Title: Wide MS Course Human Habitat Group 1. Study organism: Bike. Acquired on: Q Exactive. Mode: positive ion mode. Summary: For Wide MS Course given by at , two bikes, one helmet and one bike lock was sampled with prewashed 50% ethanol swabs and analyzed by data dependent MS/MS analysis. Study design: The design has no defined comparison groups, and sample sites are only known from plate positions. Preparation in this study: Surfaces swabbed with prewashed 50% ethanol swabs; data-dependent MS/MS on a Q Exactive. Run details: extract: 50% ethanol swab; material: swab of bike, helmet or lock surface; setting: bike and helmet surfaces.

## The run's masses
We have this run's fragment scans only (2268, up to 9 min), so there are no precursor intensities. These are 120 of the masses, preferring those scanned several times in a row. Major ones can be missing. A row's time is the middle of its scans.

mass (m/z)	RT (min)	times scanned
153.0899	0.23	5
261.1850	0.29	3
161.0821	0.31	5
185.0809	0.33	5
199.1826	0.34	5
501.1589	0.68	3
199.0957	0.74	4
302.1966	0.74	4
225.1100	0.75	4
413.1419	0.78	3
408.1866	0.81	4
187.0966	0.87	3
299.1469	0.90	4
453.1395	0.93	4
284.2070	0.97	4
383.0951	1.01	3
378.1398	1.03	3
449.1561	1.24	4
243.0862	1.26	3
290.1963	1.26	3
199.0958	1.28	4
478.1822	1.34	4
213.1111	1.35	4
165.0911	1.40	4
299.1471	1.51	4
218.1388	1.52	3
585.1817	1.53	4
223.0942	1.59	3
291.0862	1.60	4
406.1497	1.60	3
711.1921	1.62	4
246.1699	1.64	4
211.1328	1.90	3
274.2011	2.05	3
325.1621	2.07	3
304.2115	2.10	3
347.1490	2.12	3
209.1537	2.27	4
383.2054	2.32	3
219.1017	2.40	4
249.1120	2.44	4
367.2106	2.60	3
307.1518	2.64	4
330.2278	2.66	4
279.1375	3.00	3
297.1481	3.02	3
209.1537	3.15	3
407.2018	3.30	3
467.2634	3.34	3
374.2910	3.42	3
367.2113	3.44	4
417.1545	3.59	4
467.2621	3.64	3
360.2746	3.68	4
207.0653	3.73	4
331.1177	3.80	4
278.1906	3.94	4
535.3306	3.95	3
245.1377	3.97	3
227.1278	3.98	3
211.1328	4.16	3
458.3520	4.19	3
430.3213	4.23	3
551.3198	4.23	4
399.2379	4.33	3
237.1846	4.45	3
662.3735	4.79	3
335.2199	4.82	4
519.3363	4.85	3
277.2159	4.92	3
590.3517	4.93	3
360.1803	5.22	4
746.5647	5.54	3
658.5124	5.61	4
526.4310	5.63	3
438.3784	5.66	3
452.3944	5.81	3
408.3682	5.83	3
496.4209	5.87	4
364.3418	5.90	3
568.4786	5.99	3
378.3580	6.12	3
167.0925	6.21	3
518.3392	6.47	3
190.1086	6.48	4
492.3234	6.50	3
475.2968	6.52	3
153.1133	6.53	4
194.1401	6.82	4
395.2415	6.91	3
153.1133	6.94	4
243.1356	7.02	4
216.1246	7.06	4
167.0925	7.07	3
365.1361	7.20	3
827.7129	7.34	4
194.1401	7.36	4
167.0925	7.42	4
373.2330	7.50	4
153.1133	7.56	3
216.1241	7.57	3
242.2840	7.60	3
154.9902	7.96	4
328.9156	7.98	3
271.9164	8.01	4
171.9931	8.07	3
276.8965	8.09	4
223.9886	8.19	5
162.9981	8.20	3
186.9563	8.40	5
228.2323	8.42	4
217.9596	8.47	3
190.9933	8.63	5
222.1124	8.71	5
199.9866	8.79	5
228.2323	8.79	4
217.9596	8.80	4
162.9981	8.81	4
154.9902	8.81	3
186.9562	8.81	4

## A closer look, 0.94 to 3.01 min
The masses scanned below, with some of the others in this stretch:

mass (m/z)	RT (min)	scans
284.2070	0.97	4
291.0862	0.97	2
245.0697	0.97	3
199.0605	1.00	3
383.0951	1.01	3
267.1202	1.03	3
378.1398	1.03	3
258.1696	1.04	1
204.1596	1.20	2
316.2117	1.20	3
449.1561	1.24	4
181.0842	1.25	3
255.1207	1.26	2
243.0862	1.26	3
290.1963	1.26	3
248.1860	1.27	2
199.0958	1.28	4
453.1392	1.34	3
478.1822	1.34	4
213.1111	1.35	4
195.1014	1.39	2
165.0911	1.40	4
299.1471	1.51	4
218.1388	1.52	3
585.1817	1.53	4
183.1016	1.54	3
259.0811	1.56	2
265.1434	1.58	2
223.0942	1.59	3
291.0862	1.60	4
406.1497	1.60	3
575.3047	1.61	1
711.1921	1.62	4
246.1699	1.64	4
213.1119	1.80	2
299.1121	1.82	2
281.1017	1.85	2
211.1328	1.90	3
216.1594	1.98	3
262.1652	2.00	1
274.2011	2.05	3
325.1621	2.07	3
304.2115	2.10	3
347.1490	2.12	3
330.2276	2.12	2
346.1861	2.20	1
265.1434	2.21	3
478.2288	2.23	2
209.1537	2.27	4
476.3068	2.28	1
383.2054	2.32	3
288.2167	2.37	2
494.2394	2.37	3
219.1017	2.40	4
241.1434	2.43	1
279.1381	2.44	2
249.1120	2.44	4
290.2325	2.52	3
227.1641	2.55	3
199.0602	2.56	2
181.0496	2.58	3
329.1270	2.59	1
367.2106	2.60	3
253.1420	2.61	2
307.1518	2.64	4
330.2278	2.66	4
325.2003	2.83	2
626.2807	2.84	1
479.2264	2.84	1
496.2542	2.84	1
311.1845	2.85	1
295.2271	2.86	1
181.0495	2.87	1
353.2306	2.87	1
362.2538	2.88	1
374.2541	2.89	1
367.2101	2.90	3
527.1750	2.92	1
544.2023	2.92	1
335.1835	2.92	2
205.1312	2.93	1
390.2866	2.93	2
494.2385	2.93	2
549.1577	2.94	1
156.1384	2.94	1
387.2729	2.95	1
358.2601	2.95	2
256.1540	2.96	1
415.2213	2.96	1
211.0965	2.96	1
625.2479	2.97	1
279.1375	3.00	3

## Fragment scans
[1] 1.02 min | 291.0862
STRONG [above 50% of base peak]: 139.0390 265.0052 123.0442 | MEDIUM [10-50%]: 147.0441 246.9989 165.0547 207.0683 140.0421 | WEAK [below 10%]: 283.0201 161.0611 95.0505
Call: [M+H]+ of C15H14O6, probably epicatechin, Oc1cc(O)c2c(c1)OC(c1ccc(O)c(O)c1)C(O)C2. Estimated probability 0.87. Likely class: Flavonoids.
Assigned peaks:
- 165.0547 C9H9O3+
- 147.0441 C9H7O2+
- 139.0390 C7H7O3+
- 123.0442 C7H7O2+
Candidates for C15H14O6 [M+H]+, with the chance of each:
- epicatechin, Oc1cc(O)c2c(c1)OC(c1ccc(O)c(O)c1)C(O)C2 0.87
- something else 0.13

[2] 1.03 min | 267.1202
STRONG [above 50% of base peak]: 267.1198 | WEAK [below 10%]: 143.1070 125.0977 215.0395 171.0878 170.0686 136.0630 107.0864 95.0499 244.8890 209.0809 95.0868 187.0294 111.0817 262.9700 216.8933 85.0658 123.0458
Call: Ion formula probably C12H20NaO5+. A better scan would help confirm this.

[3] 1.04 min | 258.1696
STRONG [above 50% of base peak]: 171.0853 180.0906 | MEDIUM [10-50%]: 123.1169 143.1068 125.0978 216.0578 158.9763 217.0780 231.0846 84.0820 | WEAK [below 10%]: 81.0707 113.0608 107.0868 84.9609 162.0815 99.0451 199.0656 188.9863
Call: By mass alone: 143.1068 C8H15O2+, 123.1169 C9H15+, 81.0707 C6H9+. No formula scored well. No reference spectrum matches.

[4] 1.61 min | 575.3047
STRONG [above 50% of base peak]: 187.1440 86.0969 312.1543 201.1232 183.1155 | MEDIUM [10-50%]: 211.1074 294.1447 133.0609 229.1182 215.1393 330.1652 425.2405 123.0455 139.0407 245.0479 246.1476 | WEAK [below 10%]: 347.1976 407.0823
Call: Ion formula probably C24H43N6O10+. Estimated probability 0.62.
Assigned peaks:
- 347.1976 C19H27N2O4+
- 330.1652 C14H24N3O6+
- 294.1447 C14H20N3O4+
- 229.1182 C10H17N2O4+
- 215.1393 C10H19N2O3+
- 211.1074 C10H15N2O3+
- 201.1232 C9H17N2O3+
- 187.1440 C9H19N2O2+
- 133.0609 C4H9N2O3+
- 86.0969 C5H12N+

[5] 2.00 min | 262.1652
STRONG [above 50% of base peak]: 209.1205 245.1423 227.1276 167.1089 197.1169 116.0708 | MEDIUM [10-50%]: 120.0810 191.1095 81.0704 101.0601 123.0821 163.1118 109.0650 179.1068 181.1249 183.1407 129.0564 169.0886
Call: Ion formula C12H24NO5+; adduct and structure open. A better scan would help confirm this.

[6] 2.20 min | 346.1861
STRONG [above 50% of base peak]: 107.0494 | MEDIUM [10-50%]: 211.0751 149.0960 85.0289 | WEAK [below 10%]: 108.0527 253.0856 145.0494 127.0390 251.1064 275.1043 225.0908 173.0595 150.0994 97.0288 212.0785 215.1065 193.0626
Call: Tentatively Rhododendrin, CC(CCc1ccc(O)cc1)OC1OC(CO)C(O)C(O)C1O or a related isomer (C16H24O7, [M+NH4]+). Estimated probability 0.66.
Assigned peaks:
- 173.0595 C11H9O2+
- 149.0960 C10H13O+
- 145.0494 C6H9O4+
- 127.0390 C6H7O3+
- 107.0494 C7H7O+
- 97.0288 C5H5O2+
- 85.0289 C4H5O2+

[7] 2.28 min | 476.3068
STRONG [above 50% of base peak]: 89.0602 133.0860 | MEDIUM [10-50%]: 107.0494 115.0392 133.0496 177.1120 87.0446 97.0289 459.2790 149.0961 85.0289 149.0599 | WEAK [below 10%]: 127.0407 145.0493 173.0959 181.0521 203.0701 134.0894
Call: [M+NH4]+ of C20H42O11, probably decaethylene glycol, OCCOCCOCCOCCOCCOCCOCCOCCOCCOCCO. Estimated probability 0.76.
Assigned peaks:
- 459.2790 C20H43O11+ (loss of NH3)
- 203.0701 C12H11O3+
- 177.1120 C8H17O4+ (*CCOCCOCCOCCO)
- 173.0959 C12H13O+
- 149.0961 C10H13O+
- 149.0599 C9H9O2+
- 145.0493 C6H9O4+
- 133.0860 C6H13O3+ (*CCOCCOCCO)
- 133.0496 C5H9O4+
- 115.0392 C5H7O3+
- 107.0494 C7H7O+
- 97.0289 C5H5O2+
- 89.0602 C4H9O2+ (*CCOCCO)
- 87.0446 C4H7O2+
- 85.0289 C4H5O2+
Candidates for C20H42O11 [M+NH4]+, with the chance of each:
- decaethylene glycol, OCCOCCOCCOCCOCCOCCOCCOCCOCCOCCO 0.76
- something else 0.24

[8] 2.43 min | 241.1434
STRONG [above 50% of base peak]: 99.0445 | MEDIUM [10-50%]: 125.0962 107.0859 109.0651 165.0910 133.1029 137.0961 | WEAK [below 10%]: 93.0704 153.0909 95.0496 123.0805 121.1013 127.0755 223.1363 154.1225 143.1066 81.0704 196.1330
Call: C13H21O4+; most likely C13H20O4 as [M+H]+. No structure assigned. Estimated probability 0.83.
Assigned peaks:
- 165.0910 C10H13O2+ (loss of C3H8O2)
- 153.0909 C9H13O2+ (loss of C4H8O2)
- 143.1066 C8H15O2+ (loss of C5H6O2)
- 137.0961 C9H13O+
- 127.0755 C7H11O2+
- 109.0651 C7H9O+
- 107.0859 C8H11+
- 99.0445 C5H7O2+
- 95.0496 C6H7O+
- 93.0704 C7H9+
- 81.0704 C6H9+
Candidates for C13H20O4 [M+H]+, with the chance of each:
- 6,6-dimethylundecane-2,5,7,10-tetrone, CC(=O)CCC(=O)C(C)(C)C(=O)CCC(C)=O (in silico) 0.13
- tridecane-2,5,9,12-tetrone, CC(=O)CCC(=O)CCCC(=O)CCC(C)=O 0.08
- CC12CCC3(OO1)C(C)(C)CCC(=O)C3(C)O2 0.03
- something else 0.76

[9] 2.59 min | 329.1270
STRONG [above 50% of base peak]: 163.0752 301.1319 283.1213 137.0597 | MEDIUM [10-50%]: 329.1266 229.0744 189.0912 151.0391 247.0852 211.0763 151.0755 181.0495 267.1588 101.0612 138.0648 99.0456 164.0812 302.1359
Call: Neutral losses: CO to 301.1319, CH2O2 to 283.1213. Formula candidates: C13H21N4O4S+, score 0.09. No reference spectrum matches.

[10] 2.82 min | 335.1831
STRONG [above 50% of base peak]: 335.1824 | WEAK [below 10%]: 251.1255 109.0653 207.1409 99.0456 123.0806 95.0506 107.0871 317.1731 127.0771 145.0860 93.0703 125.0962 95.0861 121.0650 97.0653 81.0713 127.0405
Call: Ion formula probably C17H28NaO5+. Another ion of the same compound would help confirm this.

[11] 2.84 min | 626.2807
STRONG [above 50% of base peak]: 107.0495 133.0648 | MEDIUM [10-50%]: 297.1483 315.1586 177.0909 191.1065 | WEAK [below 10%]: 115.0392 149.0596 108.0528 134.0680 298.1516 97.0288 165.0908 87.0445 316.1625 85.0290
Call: C30H44NO13+; most likely C30H40O13 as [M+NH4]+. No structure assigned. Estimated probability 1.00. Likely class: Diarylheptanoids.
Assigned peaks:
- 315.1586 C19H23O4+
- 297.1483 C19H21O3+
- 191.1065 C12H15O2+
- 177.0909 C11H13O2+
- 165.0908 C10H13O2+
- 149.0596 C9H9O2+
- 133.0648 C9H9O+
- 115.0392 C5H7O3+
- 107.0495 C7H7O+
- 97.0288 C5H5O2+
- 87.0445 C4H7O2+
- 85.0290 C4H5O2+
Candidates for C30H40O13 [M+NH4]+, with the chance of each:
- O=C(CCc1ccc(O)cc1)CC(CCc1ccc(O)cc1)OC1OC(CO)C(O)C(O)C1OC1OCC(O)(CO)C1O 0.05
- O=C(CCc1ccc(O)cc1)CC(CCc1ccc(O)cc1)OC1OC(COC2OC(CO)C(O)C2O)C(O)C(O)C1O 0.04
- O=C(CCc1ccc(O)cc1)CC(CCc1ccc(O)cc1)OC1OC(COC2OCC(O)(CO)C2O)C(O)C(O)C1O 0.04
- O=C(CCc1ccc(O)cc1)CC(CCc1ccc(O)cc1)OC1OCC(O)C(OC2OC(CO)C(O)C(O)C2O)C1O 0.03
- something else 0.84

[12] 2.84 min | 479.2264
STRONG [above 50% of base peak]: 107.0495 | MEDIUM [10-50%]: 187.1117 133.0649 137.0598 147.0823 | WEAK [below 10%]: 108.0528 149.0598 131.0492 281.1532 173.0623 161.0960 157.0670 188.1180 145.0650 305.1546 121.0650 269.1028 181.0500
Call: Tentatively OCC1OC(OC(CCc2ccc(O)cc2)CC(O)CCc2ccc(O)cc2)C(O)C(O)C1O or a related isomer (C25H34O9, [M+H]+). Estimated probability 0.52.
Assigned peaks:
- 281.1532 C19H21O2+
- 187.1117 C13H15O+
- 161.0960 C11H13O+
- 149.0598 C9H9O2+
- 145.0650 C10H9O+
- 137.0598 C8H9O2+
- 133.0649 C9H9O+
- 131.0492 C9H7O+
- 121.0650 C8H9O+
- 107.0495 C7H7O+
Candidates for C25H34O9 [M+H]+, with the chance of each:
- OCC1OC(OC(CCc2ccc(O)cc2)CC(O)CCc2ccc(O)cc2)C(O)C(O)C1O 0.19
- something else 0.81

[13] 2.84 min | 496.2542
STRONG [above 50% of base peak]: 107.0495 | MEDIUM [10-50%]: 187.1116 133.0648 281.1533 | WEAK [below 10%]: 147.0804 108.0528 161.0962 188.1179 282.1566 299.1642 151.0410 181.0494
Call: Comes out with scan 12, and together they fit one molecule, C25H34O9, as [M+H]+ there and [M+NH4]+ here. Tentatively OCC1OC(OC(CCc2ccc(O)cc2)CC(O)CCc2ccc(O)cc2)C(O)C(O)C1O or a related isomer (C25H34O9, [M+NH4]+). Estimated probability 0.52.
Assigned peaks:
- 187.1116 C13H15O+
- 161.0962 C11H13O+
- 147.0804 C10H11O+
- 133.0648 C9H9O+
- 107.0495 C7H7O+

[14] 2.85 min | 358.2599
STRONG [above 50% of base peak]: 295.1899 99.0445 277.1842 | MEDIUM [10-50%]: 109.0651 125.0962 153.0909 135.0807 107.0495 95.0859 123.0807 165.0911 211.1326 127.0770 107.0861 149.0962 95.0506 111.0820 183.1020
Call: Ion formula probably C19H36NO5+. A better scan would help confirm this. Estimated probability 0.69.
Assigned peaks:
- 295.1899 C17H27O4+
- 211.1326 C12H19O3+
- 183.1020 C10H15O3+
- 165.0911 C10H13O2+
- 153.0909 C9H13O2+
- 149.0962 C10H13O+
- 109.0651 C7H9O+
- 107.0861 C8H11+
- 107.0495 C7H7O+
- 99.0445 C5H7O2+
- 95.0859 C7H11+

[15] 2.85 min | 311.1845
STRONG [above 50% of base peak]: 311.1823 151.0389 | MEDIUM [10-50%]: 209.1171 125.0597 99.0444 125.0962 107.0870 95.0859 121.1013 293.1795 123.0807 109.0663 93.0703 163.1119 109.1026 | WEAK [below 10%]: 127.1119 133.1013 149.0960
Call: By mass alone: 163.1119 C11H15O+, 133.1013 C10H13+, 127.1119 C8H15O+, 125.0597 C7H9O2+, 99.0444 C5H7O2+, 95.0859 C7H11+, 93.0703 C7H9+. Formula candidates: C17H27O5+, score 0.31. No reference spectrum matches. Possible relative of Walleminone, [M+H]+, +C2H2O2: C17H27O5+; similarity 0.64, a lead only.

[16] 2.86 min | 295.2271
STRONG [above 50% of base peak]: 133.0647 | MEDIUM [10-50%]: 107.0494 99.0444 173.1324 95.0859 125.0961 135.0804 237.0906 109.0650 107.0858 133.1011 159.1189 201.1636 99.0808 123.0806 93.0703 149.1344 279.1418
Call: C18H31O3+; most likely C18H30O3 as [M+H]+. No structure assigned. Estimated probability 0.87.
Assigned peaks:
- 201.1636 C15H21+
- 133.1011 C10H13+
- 133.0647 C9H9O+
- 109.0650 C7H9O+
- 107.0858 C8H11+
- 107.0494 C7H7O+
- 99.0808 C6H11O+
- 99.0444 C5H7O2+
- 95.0859 C7H11+
- 93.0703 C7H9+

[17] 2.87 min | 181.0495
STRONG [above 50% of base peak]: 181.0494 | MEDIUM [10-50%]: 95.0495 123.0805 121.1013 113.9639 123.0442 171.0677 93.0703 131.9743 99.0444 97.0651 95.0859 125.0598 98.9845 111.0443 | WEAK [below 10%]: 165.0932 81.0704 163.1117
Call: [M+H-H2O]+ of C9H10O5; probably Syringic acid, COc1cc(C(=O)O)cc(OC)c1O or a near isomer.

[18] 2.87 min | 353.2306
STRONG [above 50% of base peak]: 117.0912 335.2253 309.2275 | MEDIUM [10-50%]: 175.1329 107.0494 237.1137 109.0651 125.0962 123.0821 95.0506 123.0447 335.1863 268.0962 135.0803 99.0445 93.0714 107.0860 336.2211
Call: By mass alone: 123.0447 C7H7O2+, 117.0912 C6H13O2+, 109.0651 C7H9O+, 107.0860 C8H11+, 107.0494 C7H7O+, 99.0445 C5H7O2+. No formula scored well. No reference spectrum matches.

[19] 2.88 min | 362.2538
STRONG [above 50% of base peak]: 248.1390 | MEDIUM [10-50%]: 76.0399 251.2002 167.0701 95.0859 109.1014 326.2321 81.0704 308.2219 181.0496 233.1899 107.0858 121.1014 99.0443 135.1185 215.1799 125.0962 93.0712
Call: C18H36NO6+; most likely C18H35NO6 as [M+H]+. No structure assigned. Estimated probability 0.92. Likely class: Carboxylic acids and derivatives. A better scan would help confirm this.
Assigned peaks:
- 326.2321 C18H32NO4+ (loss of 2 H2O)
- 308.2219 C18H30NO3+ (loss of 3 H2O)
- 251.2002 C16H27O2+
- 233.1899 C16H25O+
- 215.1799 C16H23+
- 181.0496 C9H9O4+
- 167.0701 C9H11O3+
- 109.1014 C8H13+
- 107.0858 C8H11+
- 99.0443 C5H7O2+
- 95.0859 C7H11+
- 81.0704 C6H9+
- 76.0399 C2H6NO2+
Candidates for C18H35NO6 [M+H]+, with the chance of each:
- O=C(O)CNC(=O)CCCCCCCC(O)C(O)CCCCCCO (in silico) 0.15
- something else 0.85

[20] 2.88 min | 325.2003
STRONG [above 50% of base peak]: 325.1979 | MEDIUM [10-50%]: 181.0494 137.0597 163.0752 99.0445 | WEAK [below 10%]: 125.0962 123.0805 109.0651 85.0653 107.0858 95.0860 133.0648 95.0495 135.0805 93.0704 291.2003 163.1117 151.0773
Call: Formula candidates: C18H29O5+, score 0.76. If C18H29O5+: assigned product ions: 181.0494 C9H9O4+, 163.1117 C11H15O+, 163.0752 C10H11O2+, 137.0597 C8H9O2+, 133.0648 C9H9O+, 109.0651 C7H9O+, 107.0858 C8H11+, 99.0445 C5H7O2+, 95.0860 C7H11+, 95.0495 C6H7O+, 93.0704 C7H9+, 85.0653 C5H9O+. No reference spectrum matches.

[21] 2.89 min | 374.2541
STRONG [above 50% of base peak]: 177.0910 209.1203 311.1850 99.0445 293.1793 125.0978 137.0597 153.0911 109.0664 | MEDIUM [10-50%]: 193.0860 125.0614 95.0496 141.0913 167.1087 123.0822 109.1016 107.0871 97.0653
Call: C19H36NO6+; most likely C19H32O6 as [M+NH4]+. No structure assigned. Much of the strong signal is not assigned to this ion.

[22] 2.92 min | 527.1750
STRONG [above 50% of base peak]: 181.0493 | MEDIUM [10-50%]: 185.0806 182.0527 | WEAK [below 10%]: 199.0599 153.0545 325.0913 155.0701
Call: Tentatively COc1cc(C(=O)OCC2OC(Oc3cc(OC)c(OC)c(OC)c3)C(O)C(O)C2O)cc(OC)c1O or a related isomer (C24H30O13, [M+H]+). Estimated probability 0.53. Likely class: Tannins.
Assigned peaks:
- 325.0913 C15H17O8+
- 199.0599 C9H11O5+
- 185.0806 C9H13O4+
- 181.0493 C9H9O4+
- 155.0701 C8H11O3+
- 153.0545 C8H9O3+
Candidates for C24H30O13 [M+H]+, with the chance of each:
- COc1cc(C(=O)OCC2OC(Oc3cc(OC)c(OC)c(OC)c3)C(O)C(O)C2O)cc(OC)c1O 0.12
- COc1cc(OC)c(OC2OC(COC(=O)c3cc(OC)c(O)c(OC)c3)C(O)C(O)C2O)c(OC)c1 (in silico) 0.04
- something else 0.84

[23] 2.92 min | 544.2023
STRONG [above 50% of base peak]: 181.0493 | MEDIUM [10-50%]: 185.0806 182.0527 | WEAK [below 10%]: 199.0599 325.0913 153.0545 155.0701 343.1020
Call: Elutes with scan 22, and the two masses fit one molecule, C24H30O13, as [M+H]+ there and [M+NH4]+ here. Tentatively COc1cc(C(=O)OCC2OC(Oc3cc(OC)c(OC)c(OC)c3)C(O)C(O)C2O)cc(OC)c1O or a related isomer (C24H30O13, [M+NH4]+). Estimated probability 0.53.
Assigned peaks:
- 325.0913 C15H17O8+
- 199.0599 C9H11O5+
- 185.0806 C9H13O4+
- 181.0493 C9H9O4+
- 153.0545 C8H9O3+
Candidates for C24H30O13 [M+NH4]+, with the chance of each:
- COc1cc(C(=O)OCC2OC(Oc3cc(OC)c(OC)c(OC)c3)C(O)C(O)C2O)cc(OC)c1O 0.38
- something else 0.62

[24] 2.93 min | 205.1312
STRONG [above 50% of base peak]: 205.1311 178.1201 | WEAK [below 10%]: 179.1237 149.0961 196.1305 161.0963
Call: Ion formula probably C10H18N2NaO+. Estimated probability 0.85.
Assigned peaks:
- 205.1311 precursor
- 178.1201 C9H17NNaO+ (loss of HCN)
- 149.0961 C10H13O+

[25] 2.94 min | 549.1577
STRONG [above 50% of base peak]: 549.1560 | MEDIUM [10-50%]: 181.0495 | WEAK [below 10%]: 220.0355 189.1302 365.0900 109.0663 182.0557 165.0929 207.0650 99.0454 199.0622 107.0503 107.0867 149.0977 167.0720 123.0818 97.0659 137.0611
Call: Comes out with scan 22, and the two masses fit one molecule, C24H30O13, as [M+H]+ there and [M+Na]+ here. Tentatively COc1cc(C(=O)OCC2OC(Oc3cc(OC)c(OC)c(OC)c3)C(O)C(O)C2O)cc(OC)c1O or a related isomer (C24H30O13, [M+Na]+). Estimated probability 0.52. Likely class: Tannins. Another ion of the same compound would help confirm this.
Assigned peaks:
- 549.1560 precursor
- 207.0650 C11H11O4+
- 181.0495 C9H9O4+

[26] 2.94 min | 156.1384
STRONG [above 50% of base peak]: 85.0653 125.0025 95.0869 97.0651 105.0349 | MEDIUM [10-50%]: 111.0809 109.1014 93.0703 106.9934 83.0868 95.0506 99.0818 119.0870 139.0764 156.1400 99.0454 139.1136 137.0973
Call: Ion formula C9H18NO+; adduct and structure open.

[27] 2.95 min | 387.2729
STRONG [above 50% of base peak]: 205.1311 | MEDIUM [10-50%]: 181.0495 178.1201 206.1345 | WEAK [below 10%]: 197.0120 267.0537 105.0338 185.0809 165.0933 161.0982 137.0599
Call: Ion formula C20H36N4NaO2+; adduct and structure open. A better scan would help confirm this. Estimated probability 0.96.
Assigned peaks:
- 205.1311 C10H18N2NaO+
- 178.1201 C9H17NNaO+
- 105.0338 C7H5O+

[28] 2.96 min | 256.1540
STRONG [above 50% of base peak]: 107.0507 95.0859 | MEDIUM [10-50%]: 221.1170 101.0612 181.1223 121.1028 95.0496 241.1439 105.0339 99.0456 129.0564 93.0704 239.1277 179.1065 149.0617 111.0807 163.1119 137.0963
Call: Ion formula C13H22NO4+; adduct and structure open. Estimated probability 0.99.
Assigned peaks:
- 239.1277 C13H19O4+ (loss of NH3)
- 221.1170 C13H17O3+ (loss of H2O + NH3)
- 181.1223 C11H17O2+ (loss of C2H5NO2)
- 179.1065 C11H15O2+ (loss of C2H7NO2)
- 163.1119 C11H15O+ (loss of C2H7NO3)
- 137.0963 C9H13O+
- 111.0807 C7H11O+
- 105.0339 C7H5O+
- 95.0859 C7H11+
- 95.0496 C6H7O+
- 93.0704 C7H9+

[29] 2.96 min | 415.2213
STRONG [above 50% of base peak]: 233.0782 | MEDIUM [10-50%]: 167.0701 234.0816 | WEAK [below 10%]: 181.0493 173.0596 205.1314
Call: No formula scored well. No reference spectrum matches.

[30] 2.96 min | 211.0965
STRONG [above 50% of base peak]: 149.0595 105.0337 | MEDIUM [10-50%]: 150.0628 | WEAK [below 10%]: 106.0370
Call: [M+H]+ of C11H14O4, probably 2-(2-Hydroxyethoxy)ethyl benzoate, O=C(OCCOCCO)c1ccccc1. Estimated probability 0.76.
Assigned peaks:
- 149.0595 C9H9O2+ (*CCOC(=O)c1ccccc1)
- 105.0337 C7H5O+ benzoyl
Candidates for C11H14O4 [M+H]+, with the chance of each:
- 2-(2-Hydroxyethoxy)ethyl benzoate, O=C(OCCOCCO)c1ccccc1 0.76
- something else 0.24

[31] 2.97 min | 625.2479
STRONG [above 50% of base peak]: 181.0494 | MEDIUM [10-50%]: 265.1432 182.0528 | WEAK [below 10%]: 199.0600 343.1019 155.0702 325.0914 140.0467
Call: Tentatively COc1cc(C(=O)OCC2OC(OC3CC4(C)COC(C)(C3)C4(O)C=CC(C)=CC(=O)O)C(O)C(O)C2O)cc(OC)c1O or a related isomer (C30H40O14, [M+H]+). Estimated probability 0.64.
Assigned peaks:
- 343.1019 C15H19O9+
- 265.1432 C15H21O4+
- 199.0600 C9H11O5+
- 181.0494 C9H9O4+

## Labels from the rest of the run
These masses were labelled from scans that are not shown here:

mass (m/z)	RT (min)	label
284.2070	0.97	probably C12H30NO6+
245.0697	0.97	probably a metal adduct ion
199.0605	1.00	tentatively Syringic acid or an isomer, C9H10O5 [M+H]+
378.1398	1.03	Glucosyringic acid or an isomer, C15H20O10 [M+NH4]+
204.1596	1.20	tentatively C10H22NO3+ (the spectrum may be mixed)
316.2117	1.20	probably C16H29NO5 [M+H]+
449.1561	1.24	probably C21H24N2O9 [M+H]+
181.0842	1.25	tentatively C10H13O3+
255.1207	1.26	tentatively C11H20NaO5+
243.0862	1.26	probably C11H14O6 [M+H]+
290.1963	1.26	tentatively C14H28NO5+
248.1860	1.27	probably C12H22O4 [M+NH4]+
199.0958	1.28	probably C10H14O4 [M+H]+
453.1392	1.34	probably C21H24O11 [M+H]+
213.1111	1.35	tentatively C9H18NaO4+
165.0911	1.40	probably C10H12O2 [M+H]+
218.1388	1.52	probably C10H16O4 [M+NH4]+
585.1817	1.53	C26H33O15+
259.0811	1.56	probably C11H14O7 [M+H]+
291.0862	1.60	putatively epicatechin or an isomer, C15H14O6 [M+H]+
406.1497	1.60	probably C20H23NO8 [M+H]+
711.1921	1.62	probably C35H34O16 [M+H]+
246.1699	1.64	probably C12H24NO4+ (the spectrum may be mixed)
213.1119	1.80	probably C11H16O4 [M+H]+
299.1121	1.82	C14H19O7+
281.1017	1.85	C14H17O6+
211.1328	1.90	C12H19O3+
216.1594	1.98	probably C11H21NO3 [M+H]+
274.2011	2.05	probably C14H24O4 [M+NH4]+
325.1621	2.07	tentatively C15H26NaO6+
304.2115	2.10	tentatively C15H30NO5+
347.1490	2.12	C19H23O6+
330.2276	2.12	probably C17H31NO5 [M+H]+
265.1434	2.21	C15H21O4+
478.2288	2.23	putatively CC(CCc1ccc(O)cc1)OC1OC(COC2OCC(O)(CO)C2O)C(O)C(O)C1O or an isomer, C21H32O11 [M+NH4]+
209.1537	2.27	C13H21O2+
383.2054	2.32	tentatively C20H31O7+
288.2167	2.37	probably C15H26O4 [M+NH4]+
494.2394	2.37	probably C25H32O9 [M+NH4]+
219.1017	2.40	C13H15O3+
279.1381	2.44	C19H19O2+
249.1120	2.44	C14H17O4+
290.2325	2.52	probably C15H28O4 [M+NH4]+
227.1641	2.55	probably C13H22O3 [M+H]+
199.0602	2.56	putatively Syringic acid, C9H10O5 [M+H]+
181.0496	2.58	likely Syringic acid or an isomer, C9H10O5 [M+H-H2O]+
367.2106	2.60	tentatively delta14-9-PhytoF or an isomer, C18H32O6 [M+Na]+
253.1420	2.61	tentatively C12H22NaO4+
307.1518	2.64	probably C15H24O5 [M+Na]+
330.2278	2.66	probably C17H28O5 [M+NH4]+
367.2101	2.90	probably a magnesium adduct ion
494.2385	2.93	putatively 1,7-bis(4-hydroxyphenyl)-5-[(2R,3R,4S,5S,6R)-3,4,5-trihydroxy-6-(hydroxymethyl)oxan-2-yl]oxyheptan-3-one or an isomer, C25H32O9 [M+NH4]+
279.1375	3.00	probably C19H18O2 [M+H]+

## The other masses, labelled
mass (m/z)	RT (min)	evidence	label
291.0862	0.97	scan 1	likely epicatechin, C15H14O6 [M+H]+
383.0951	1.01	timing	probably [M+Na]+ of the molecule that gives 378.1398 (Glucosyringic acid or an isomer)
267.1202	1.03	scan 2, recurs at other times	tentatively C12H20NaO5+ (perhaps background, or a peak's tail)
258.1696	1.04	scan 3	unassigned
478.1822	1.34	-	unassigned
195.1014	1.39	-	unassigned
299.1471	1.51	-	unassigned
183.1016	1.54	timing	probably [M+H-H2O]+ of the molecule that gives 218.1388 (C10H16O4)
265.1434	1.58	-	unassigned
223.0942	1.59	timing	probably [M+Na]+ of the molecule that gives 218.1388 (C10H16O4)
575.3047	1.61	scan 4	tentatively C24H43N6O10+
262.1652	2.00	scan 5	probably C12H24NO5+
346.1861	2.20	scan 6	tentatively Rhododendrin or an isomer, C16H24O7 [M+NH4]+
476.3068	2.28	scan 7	likely decaethylene glycol, C20H42O11 [M+NH4]+, usually a lab contaminant
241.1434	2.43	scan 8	probably C13H20O4 [M+H]+
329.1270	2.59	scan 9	unassigned
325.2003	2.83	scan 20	unassigned
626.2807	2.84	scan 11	probably C30H40O13 [M+NH4]+
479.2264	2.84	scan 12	tentatively OCC1OC(OC(CCc2ccc(O)cc2)CC(O)CCc2ccc(O)cc2)C(O)C(O)C1O or an isomer, C25H34O9 [M+H]+
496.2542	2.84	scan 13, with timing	probably [M+NH4]+ of the molecule that gives 479.2264 (C25H34O9)
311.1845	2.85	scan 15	unassigned
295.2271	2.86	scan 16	probably C18H30O3 [M+H]+
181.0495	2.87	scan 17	likely Syringic acid or an isomer, C9H10O5 [M+H-H2O]+
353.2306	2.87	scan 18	unassigned
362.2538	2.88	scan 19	probably C18H35NO6 [M+H]+
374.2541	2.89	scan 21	probably C19H32O6 [M+NH4]+ (the spectrum may be mixed)
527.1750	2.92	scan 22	tentatively COc1cc(C(=O)OCC2OC(Oc3cc(OC)c(OC)c(OC)c3)C(O)C(O)C2O)cc(OC)c1O or an isomer, C24H30O13 [M+H]+
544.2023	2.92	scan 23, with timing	probably [M+NH4]+ of the molecule that gives 527.1750 (C24H30O13)
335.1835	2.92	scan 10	tentatively C17H28NaO5+
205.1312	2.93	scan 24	tentatively C10H18N2NaO+
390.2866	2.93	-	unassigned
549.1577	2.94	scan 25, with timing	probably [M+Na]+ of the molecule that gives 527.1750 (C24H30O13)
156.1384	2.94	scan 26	probably C9H18NO+
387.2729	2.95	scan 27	probably C20H36N4NaO2+
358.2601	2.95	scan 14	tentatively C19H36NO5+
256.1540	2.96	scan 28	C13H22NO4+
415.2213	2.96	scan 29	unassigned
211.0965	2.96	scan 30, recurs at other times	likely 2-(2-Hydroxyethoxy)ethyl benzoate, C11H14O4 [M+H]+, usually a lab contaminant (perhaps background, or a peak's tail)
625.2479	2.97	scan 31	tentatively COc1cc(C(=O)OCC2OC(OC3CC4(C)COC(C)(C3)C4(O)C=CC(C)=CC(=O)O)C(O)C(O)C2O)cc(OC)c1O or an isomer, C30H40O14 [M+H]+

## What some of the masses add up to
- At 1.03 min, 2 masses probably come from one molecule, Glucosyringic acid or an isomer (C15H20O10): 378.1398 [M+NH4]+ and 383.0951 [M+Na]+.
- At 1.52 min, 3 masses probably come from one molecule, C10H16O4: 218.1388 [M+NH4]+, 223.0942 [M+Na]+ and 183.1016 [M+H-H2O]+.
- At 2.84 min, 2 masses probably come from one molecule, tentatively OCC1OC(OC(CCc2ccc(O)cc2)CC(O)CCc2ccc(O)cc2)C(O)C(O)C1O or an isomer (C25H34O9): 479.2264 [M+H]+ and 496.2542 [M+NH4]+.
- At 2.92 min, 3 masses probably come from one molecule, tentatively COc1cc(C(=O)OCC2OC(Oc3cc(OC)c(OC)c(OC)c3)C(O)C(O)C2O)cc(OC)c1O or an isomer (C24H30O13): 527.1750 [M+H]+, 549.1577 [M+Na]+ and 544.2023 [M+NH4]+.